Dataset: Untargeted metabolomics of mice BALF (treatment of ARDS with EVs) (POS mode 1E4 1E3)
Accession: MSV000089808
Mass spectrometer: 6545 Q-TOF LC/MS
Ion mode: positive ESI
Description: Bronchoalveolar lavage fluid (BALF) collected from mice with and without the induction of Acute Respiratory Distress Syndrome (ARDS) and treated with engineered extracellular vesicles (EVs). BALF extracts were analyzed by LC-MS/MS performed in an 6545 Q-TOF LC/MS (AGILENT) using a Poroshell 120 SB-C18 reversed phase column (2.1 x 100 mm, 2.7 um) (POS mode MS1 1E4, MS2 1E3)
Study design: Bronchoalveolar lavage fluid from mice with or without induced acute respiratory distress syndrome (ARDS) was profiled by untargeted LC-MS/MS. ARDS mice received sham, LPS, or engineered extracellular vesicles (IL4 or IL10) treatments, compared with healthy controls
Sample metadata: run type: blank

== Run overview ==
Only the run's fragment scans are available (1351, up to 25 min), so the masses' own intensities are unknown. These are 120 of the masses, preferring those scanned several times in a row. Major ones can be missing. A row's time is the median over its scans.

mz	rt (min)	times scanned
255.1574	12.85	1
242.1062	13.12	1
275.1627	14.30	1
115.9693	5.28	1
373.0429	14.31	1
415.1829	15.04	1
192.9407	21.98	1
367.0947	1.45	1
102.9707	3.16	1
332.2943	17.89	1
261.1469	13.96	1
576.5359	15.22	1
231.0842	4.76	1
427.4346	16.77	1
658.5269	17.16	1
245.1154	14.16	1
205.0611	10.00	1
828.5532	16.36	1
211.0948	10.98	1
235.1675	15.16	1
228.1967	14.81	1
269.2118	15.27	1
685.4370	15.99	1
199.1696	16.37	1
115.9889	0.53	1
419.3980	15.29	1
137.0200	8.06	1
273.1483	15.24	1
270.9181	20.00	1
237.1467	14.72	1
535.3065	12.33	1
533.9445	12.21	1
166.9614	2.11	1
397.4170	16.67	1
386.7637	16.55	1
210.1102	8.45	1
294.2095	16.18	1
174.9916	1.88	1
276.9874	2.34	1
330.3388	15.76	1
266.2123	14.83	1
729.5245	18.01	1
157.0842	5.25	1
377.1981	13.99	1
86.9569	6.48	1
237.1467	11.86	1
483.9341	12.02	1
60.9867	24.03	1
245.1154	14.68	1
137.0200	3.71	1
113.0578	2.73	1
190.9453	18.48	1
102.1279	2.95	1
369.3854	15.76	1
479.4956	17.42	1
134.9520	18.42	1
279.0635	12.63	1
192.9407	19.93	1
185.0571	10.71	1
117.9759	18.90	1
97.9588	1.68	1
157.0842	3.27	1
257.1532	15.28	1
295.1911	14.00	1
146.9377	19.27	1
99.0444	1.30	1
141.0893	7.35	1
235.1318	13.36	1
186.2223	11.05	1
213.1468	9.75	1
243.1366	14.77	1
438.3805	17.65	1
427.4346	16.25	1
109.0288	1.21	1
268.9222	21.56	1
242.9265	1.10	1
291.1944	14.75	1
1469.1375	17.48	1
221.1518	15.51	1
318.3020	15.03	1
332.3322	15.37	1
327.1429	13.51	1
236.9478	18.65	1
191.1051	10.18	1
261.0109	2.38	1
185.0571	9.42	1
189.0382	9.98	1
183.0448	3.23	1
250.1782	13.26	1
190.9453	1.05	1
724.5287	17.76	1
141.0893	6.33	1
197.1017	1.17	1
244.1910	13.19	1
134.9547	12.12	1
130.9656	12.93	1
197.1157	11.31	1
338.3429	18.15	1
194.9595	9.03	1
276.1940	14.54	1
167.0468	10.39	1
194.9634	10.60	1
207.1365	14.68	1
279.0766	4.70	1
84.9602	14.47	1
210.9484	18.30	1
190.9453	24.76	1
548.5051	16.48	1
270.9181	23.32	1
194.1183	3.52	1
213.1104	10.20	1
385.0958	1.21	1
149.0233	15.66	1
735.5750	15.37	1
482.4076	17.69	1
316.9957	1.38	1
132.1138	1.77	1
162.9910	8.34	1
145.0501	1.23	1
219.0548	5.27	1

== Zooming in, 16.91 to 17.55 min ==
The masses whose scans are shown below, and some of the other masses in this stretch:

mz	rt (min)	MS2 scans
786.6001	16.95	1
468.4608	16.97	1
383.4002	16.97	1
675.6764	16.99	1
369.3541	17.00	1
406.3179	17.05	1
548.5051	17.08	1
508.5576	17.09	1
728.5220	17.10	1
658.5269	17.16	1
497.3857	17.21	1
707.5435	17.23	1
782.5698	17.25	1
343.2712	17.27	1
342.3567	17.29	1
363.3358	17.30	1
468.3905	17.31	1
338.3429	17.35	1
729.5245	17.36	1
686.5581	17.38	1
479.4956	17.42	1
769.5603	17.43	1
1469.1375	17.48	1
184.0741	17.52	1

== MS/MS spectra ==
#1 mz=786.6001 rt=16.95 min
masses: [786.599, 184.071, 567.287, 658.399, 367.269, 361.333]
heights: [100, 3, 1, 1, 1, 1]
phosphatidylcholine; PC 36:2; C44H84NO8P; [M+H]+. Sum composition; the individual chains are not resolved.
Peak assignments: m/z 361.333 C21H45O4+; m/z 786.599 C44H85NO8P+ (precursor)

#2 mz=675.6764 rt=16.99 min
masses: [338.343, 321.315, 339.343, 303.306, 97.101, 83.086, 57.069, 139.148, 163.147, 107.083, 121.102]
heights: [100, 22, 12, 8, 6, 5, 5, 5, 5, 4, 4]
Composition C44H87N2O2+; not identified further.
Peak assignments: m/z 57.069 C4H9+; m/z 83.086 C6H11+; m/z 97.101 C7H13+; m/z 121.102 C9H13+; m/z 139.148 C10H19+; m/z 163.147 C12H19+; m/z 303.306 C22H39+; m/z 321.315 C22H41O+; m/z 338.343 C22H44NO+

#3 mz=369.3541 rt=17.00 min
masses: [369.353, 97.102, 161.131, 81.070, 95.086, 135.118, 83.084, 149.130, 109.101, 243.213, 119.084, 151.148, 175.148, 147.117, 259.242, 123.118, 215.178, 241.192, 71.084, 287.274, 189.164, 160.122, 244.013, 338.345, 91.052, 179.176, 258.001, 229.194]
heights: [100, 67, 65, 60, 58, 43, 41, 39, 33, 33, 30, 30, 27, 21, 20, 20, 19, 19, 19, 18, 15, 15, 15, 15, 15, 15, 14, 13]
Ion formula probably C27H45+.
Ranked candidates: Cholesterol, CC(C)CCCC(C)C1CCC2C3CC=C4CC(O)CCC4(C)C3CCC12C as [M+H-H2O]+ 0.11; 9,10-seco-5,7,10(19)-cholestatriene, C=C1CCCCC1=CC=C1CCCC2(C)C1CCC2C(C)CCCC(C)C as [M+H]+ 0.05; CC(C)CCCC(C)C1C(O)CC2C3CC=C4CCCCC4(C)C3CCC21C as [M+H-H2O]+ 0.04; other 0.80
Peak assignments: m/z 71.084 C5H11+; m/z 81.070 C6H9+; m/z 83.084 C6H11+; m/z 95.086 C7H11+; m/z 97.102 C7H13+; m/z 109.101 C8H13+; m/z 123.118 C9H15+; m/z 135.118 C10H15+; m/z 147.117 C11H15+; m/z 151.148 C11H19+; m/z 175.148 C13H19+; m/z 189.164 C14H21+; m/z 215.178 C16H23+; m/z 229.194 C17H25+; m/z 243.213 C18H27+; m/z 259.242 C19H31+; m/z 287.274 C21H35+ loss of C6H10; m/z 369.353 C27H45+ (precursor)

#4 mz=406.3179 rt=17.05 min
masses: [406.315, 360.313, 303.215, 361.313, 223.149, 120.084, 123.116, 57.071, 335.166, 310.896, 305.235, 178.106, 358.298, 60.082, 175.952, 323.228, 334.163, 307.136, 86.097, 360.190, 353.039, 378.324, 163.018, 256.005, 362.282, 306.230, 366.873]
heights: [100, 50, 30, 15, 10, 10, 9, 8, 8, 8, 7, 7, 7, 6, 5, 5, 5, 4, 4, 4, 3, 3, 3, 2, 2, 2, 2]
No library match. Ranked ion formulas (unconfirmed): C21H44NO6+, score 0.77. If right, neutral C21H43NO6, [M+H]+. Under C21H44NO6+: assigned product ions: 378.324 C20H44NO5+, 360.313 C20H42NO4+, 358.298 C20H40NO4+, 306.230 C15H32NO5+, 303.215 C16H31O5+, 223.149 C17H19+, 178.106 C7H16NO4+, 123.116 C9H15+, 86.097 C5H12N+, 60.082 C3H10N+, 57.071 C4H9+. Neutral losses: CH2O2 to 360.313.

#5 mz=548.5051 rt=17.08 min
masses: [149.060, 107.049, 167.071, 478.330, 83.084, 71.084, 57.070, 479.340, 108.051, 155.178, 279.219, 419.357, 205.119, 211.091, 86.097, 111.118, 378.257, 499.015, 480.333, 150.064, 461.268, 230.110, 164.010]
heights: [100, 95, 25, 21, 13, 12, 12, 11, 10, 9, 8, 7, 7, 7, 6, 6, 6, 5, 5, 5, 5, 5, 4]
[M+NH4]+ of C35H62O3; probably Irganox 1076, CCCCCCCCCCCCCCCCCCOC(=O)CCc1cc(C(C)(C)C)c(O)c(C(C)(C)C)c1 or a near isomer. Class: Fatty Acyls. A better scan would help confirm this.
Peak assignments: m/z 57.070 C4H9+; m/z 71.084 C5H11+; m/z 83.084 C6H11+; m/z 107.049 C7H7O+; m/z 111.118 C8H15+; m/z 149.060 C9H9O2+; m/z 155.178 C11H23+; m/z 167.071 C9H11O3+

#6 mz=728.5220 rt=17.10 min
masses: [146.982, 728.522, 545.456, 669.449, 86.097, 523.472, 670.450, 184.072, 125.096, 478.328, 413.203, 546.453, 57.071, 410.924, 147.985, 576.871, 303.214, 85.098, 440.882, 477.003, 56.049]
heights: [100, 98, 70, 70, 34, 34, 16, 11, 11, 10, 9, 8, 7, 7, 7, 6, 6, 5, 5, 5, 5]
Ion C38H76NNaO8P+, likely [M+Na]+ of C38H76NO8P; structure open. Class: Glycerophospholipids.
Peak assignments: m/z 56.049 C3H6N+; m/z 57.071 C4H9+; m/z 86.097 C5H12N+; m/z 125.096 C8H13O+; m/z 146.982 C2H5NaO4P+; m/z 546.453 C32H61NNaO4+; m/z 669.449 C35H67NaO8P+ loss of C3H9N; m/z 728.522 C38H76NNaO8P+ (precursor)

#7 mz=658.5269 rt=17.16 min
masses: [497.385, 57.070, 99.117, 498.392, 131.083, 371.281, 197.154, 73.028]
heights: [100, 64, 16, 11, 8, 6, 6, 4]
Tentatively CCCCC(CC)C(=O)OCC(COC(=O)C(CC)CCCC)(COC(=O)C(CC)CCCC)COC(=O)C(CC)CCCC or a related isomer (C37H68O8, [M+NH4]+).
Ranked candidates for C37H68O8 [M+NH4]+: CCCCC(CC)C(=O)OCC(COC(=O)C(CC)CCCC)(COC(=O)C(CC)CCCC)COC(=O)C(CC)CCCC 0.35; CCCC(CCC)C(=O)OCC(COC(=O)C(CCC)CCC)(COC(=O)C(CCC)CCC)COC(=O)C(CCC)CCC 0.13; CC(C)C(C(=O)OCC(COC(=O)C(C(C)C)C(C)C)(COC(=O)C(C(C)C)C(C)C)COC(=O)C(C(C)C)C(C)C)C(C)C 0.05; [3-octanoyloxy-2,2-bis(octanoyloxymethyl)propyl] octanoate, CCCCCCCC(=O)OCC(COC(=O)CCCCCCC)(COC(=O)CCCCCCC)COC(=O)CCCCCCC 0.04; other 0.43
Peak assignments: m/z 57.070 C4H9+; m/z 73.028 C3H5O2+; m/z 99.117 C7H15+; m/z 197.154 C12H21O2+; m/z 371.281 C21H39O5+; m/z 497.385 C29H53O6+

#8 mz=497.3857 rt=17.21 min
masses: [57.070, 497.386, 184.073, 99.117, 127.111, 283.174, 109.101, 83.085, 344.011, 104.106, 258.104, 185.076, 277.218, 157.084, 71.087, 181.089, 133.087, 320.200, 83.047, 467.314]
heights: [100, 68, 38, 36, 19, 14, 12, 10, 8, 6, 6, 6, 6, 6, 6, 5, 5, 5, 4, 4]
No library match. No confident formula.

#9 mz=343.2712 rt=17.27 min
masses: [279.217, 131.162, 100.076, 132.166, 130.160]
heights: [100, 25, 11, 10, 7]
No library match. Ranked ion formulas (unconfirmed): C17H35N4O3+, score 0.09.

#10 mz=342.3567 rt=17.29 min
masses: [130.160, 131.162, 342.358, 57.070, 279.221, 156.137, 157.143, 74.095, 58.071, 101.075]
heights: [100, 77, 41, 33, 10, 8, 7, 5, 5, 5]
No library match. No confident formula.

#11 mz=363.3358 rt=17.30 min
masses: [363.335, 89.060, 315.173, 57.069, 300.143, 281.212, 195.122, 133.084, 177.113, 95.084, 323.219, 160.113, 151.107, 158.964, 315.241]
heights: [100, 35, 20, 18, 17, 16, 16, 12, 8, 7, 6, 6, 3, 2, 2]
Composition C21H44N2NaO+; not identified further. Another ion of the same compound would help confirm this.

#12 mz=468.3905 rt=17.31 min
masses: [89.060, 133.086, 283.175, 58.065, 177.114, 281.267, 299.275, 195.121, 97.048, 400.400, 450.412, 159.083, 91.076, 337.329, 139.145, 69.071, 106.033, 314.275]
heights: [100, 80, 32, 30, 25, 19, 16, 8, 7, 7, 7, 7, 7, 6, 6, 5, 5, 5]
Composition C24H54NO7+; not identified further. Class: Organooxygen compounds.
Peak assignments: m/z 69.071 C5H9+; m/z 91.076 C4H11O2+; m/z 195.121 C8H19O5+; m/z 283.175 C12H27O7+

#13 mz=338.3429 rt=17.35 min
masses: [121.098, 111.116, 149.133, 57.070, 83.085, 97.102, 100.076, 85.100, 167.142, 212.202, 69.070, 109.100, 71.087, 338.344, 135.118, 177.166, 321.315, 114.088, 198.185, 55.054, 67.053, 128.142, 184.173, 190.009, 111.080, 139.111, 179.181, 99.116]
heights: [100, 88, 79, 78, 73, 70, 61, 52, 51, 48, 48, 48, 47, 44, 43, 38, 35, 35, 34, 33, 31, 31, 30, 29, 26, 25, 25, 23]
Tentatively the lipid FA 22:1 amide (C22H43NO, [M+H]+).
Peak assignments: m/z 55.054 C4H7+; m/z 57.070 C4H9+; m/z 67.053 C5H7+; m/z 69.070 C5H9+; m/z 71.087 C5H11+; m/z 83.085 C6H11+; m/z 85.100 C6H13+; m/z 97.102 C7H13+; m/z 99.116 C7H15+; m/z 100.076 C5H10NO+; m/z 109.100 C8H13+; m/z 111.080 C7H11O+; m/z 111.116 C8H15+; m/z 135.118 C10H15+; m/z 139.111 C9H15O+; m/z 149.133 C11H17+; m/z 167.142 C11H19O+; m/z 198.185 C12H24NO+; m/z 212.202 C13H26NO+; m/z 321.315 C22H41O+ loss of NH3; m/z 338.344 C22H44NO+ (precursor)

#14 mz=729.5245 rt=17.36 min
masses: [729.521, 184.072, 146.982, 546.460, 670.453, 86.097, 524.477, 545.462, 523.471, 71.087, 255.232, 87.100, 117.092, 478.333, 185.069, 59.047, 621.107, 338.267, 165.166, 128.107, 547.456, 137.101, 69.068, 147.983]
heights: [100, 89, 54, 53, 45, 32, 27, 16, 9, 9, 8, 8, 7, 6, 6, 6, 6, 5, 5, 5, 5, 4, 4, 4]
Ion formula probably C38H76NNaO8P+. Class: Glycerophospholipids. The selected precursor is its M+1 isotope peak.

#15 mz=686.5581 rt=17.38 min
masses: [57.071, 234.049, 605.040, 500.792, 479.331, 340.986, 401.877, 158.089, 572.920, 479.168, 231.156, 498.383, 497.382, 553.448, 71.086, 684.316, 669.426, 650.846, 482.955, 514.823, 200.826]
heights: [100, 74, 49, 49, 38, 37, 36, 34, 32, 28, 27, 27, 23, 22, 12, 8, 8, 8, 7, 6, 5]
Composition C39H76NO8+; not identified further. A better scan would help confirm this. Much of the strong signal is not assigned to this ion.

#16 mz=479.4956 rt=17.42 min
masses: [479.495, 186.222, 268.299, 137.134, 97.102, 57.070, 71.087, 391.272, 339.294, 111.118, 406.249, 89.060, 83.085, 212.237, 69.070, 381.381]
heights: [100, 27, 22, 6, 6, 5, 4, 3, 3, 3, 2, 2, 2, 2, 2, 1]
Ion C31H63N2O+, likely [M+H]+ of C31H62N2O; structure open.
Ranked candidates for C31H62N2O [M+H]+: CCCCCCCCC=CCCCCCCCCNC(=O)NCCCCCCCCCCCC (in silico) 0.18; other 0.82
Peak assignments: m/z 57.070 C4H9+; m/z 69.070 C5H9+; m/z 71.087 C5H11+; m/z 83.085 C6H11+; m/z 97.102 C7H13+; m/z 111.118 C8H15+; m/z 186.222 C12H28N+; m/z 212.237 C14H30N+; m/z 268.299 C18H38N+; m/z 381.381 C24H49N2O+ loss of C7H14; m/z 479.495 C31H63N2O+ (precursor)

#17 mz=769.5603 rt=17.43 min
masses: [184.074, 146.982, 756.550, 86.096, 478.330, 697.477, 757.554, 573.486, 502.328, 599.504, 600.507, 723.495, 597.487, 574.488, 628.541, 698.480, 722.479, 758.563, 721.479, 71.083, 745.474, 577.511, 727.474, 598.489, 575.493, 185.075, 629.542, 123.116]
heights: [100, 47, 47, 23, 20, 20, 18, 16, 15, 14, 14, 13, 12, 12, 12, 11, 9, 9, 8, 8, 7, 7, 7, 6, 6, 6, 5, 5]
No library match. No confident formula. Neutral losses: C2H8NO4P to 628.541.

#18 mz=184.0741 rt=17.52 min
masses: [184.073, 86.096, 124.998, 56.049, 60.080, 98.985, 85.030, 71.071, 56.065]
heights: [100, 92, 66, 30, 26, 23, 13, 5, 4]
[M]+ of C5H15NO4P: Phosphocholine, C[N+](C)(C)CCOP(=O)([O-])O.
Ranked candidates for C5H14NO4P [M]+: Phosphocholine, C[N+](C)(C)CCOP(=O)([O-])O 0.95; other 0.05
Peak assignments: m/z 56.049 C3H6N+; m/z 60.080 C3H10N+ protonated trimethylamine; m/z 86.096 C5H12N+ loss of H3PO4; m/z 98.985 H4O4P+ loss of C5H11N; m/z 124.998 C2H6O4P+ loss of C3H9N; m/z 184.073 C5H15NO4P+ (precursor)

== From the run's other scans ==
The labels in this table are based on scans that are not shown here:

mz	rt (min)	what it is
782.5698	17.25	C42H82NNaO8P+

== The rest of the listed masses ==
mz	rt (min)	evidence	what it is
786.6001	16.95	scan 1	PC 36:2, C44H84NO8P [M+H]+
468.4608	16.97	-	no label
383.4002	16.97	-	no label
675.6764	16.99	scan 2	C44H87N2O2+
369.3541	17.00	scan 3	tentatively C27H45+
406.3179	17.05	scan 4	no label
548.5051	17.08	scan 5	likely Irganox 1076 or an isomer, C35H62O3 [M+NH4]+, usually a lab contaminant
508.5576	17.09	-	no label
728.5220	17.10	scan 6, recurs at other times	probably C38H76NO8P [M+Na]+ (perhaps background, or a peak's tail)
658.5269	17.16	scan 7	tentatively CCCCC(CC)C(=O)OCC(COC(=O)C(CC)CCCC)(COC(=O)C(CC)CCCC)COC(=O)C(CC)CCCC or an isomer, C37H68O8 [M+NH4]+, usually a lab contaminant
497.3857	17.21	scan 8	no label
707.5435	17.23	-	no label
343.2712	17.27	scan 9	no label
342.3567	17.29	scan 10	no label
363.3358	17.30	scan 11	probably C21H44N2NaO+
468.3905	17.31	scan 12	C24H54NO7+
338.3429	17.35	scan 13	tentatively FA 22:1 amide, C22H43NO [M+H]+, usually a lab contaminant
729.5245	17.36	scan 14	perhaps an isotope peak of C38H76NNaO8P+
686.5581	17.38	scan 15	probably C39H76NO8+ (the spectrum may be mixed)
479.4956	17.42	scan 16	probably C31H62N2O [M+H]+
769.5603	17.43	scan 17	no label
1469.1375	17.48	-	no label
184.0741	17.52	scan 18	Phosphocholine, C5H15NO4P [M]+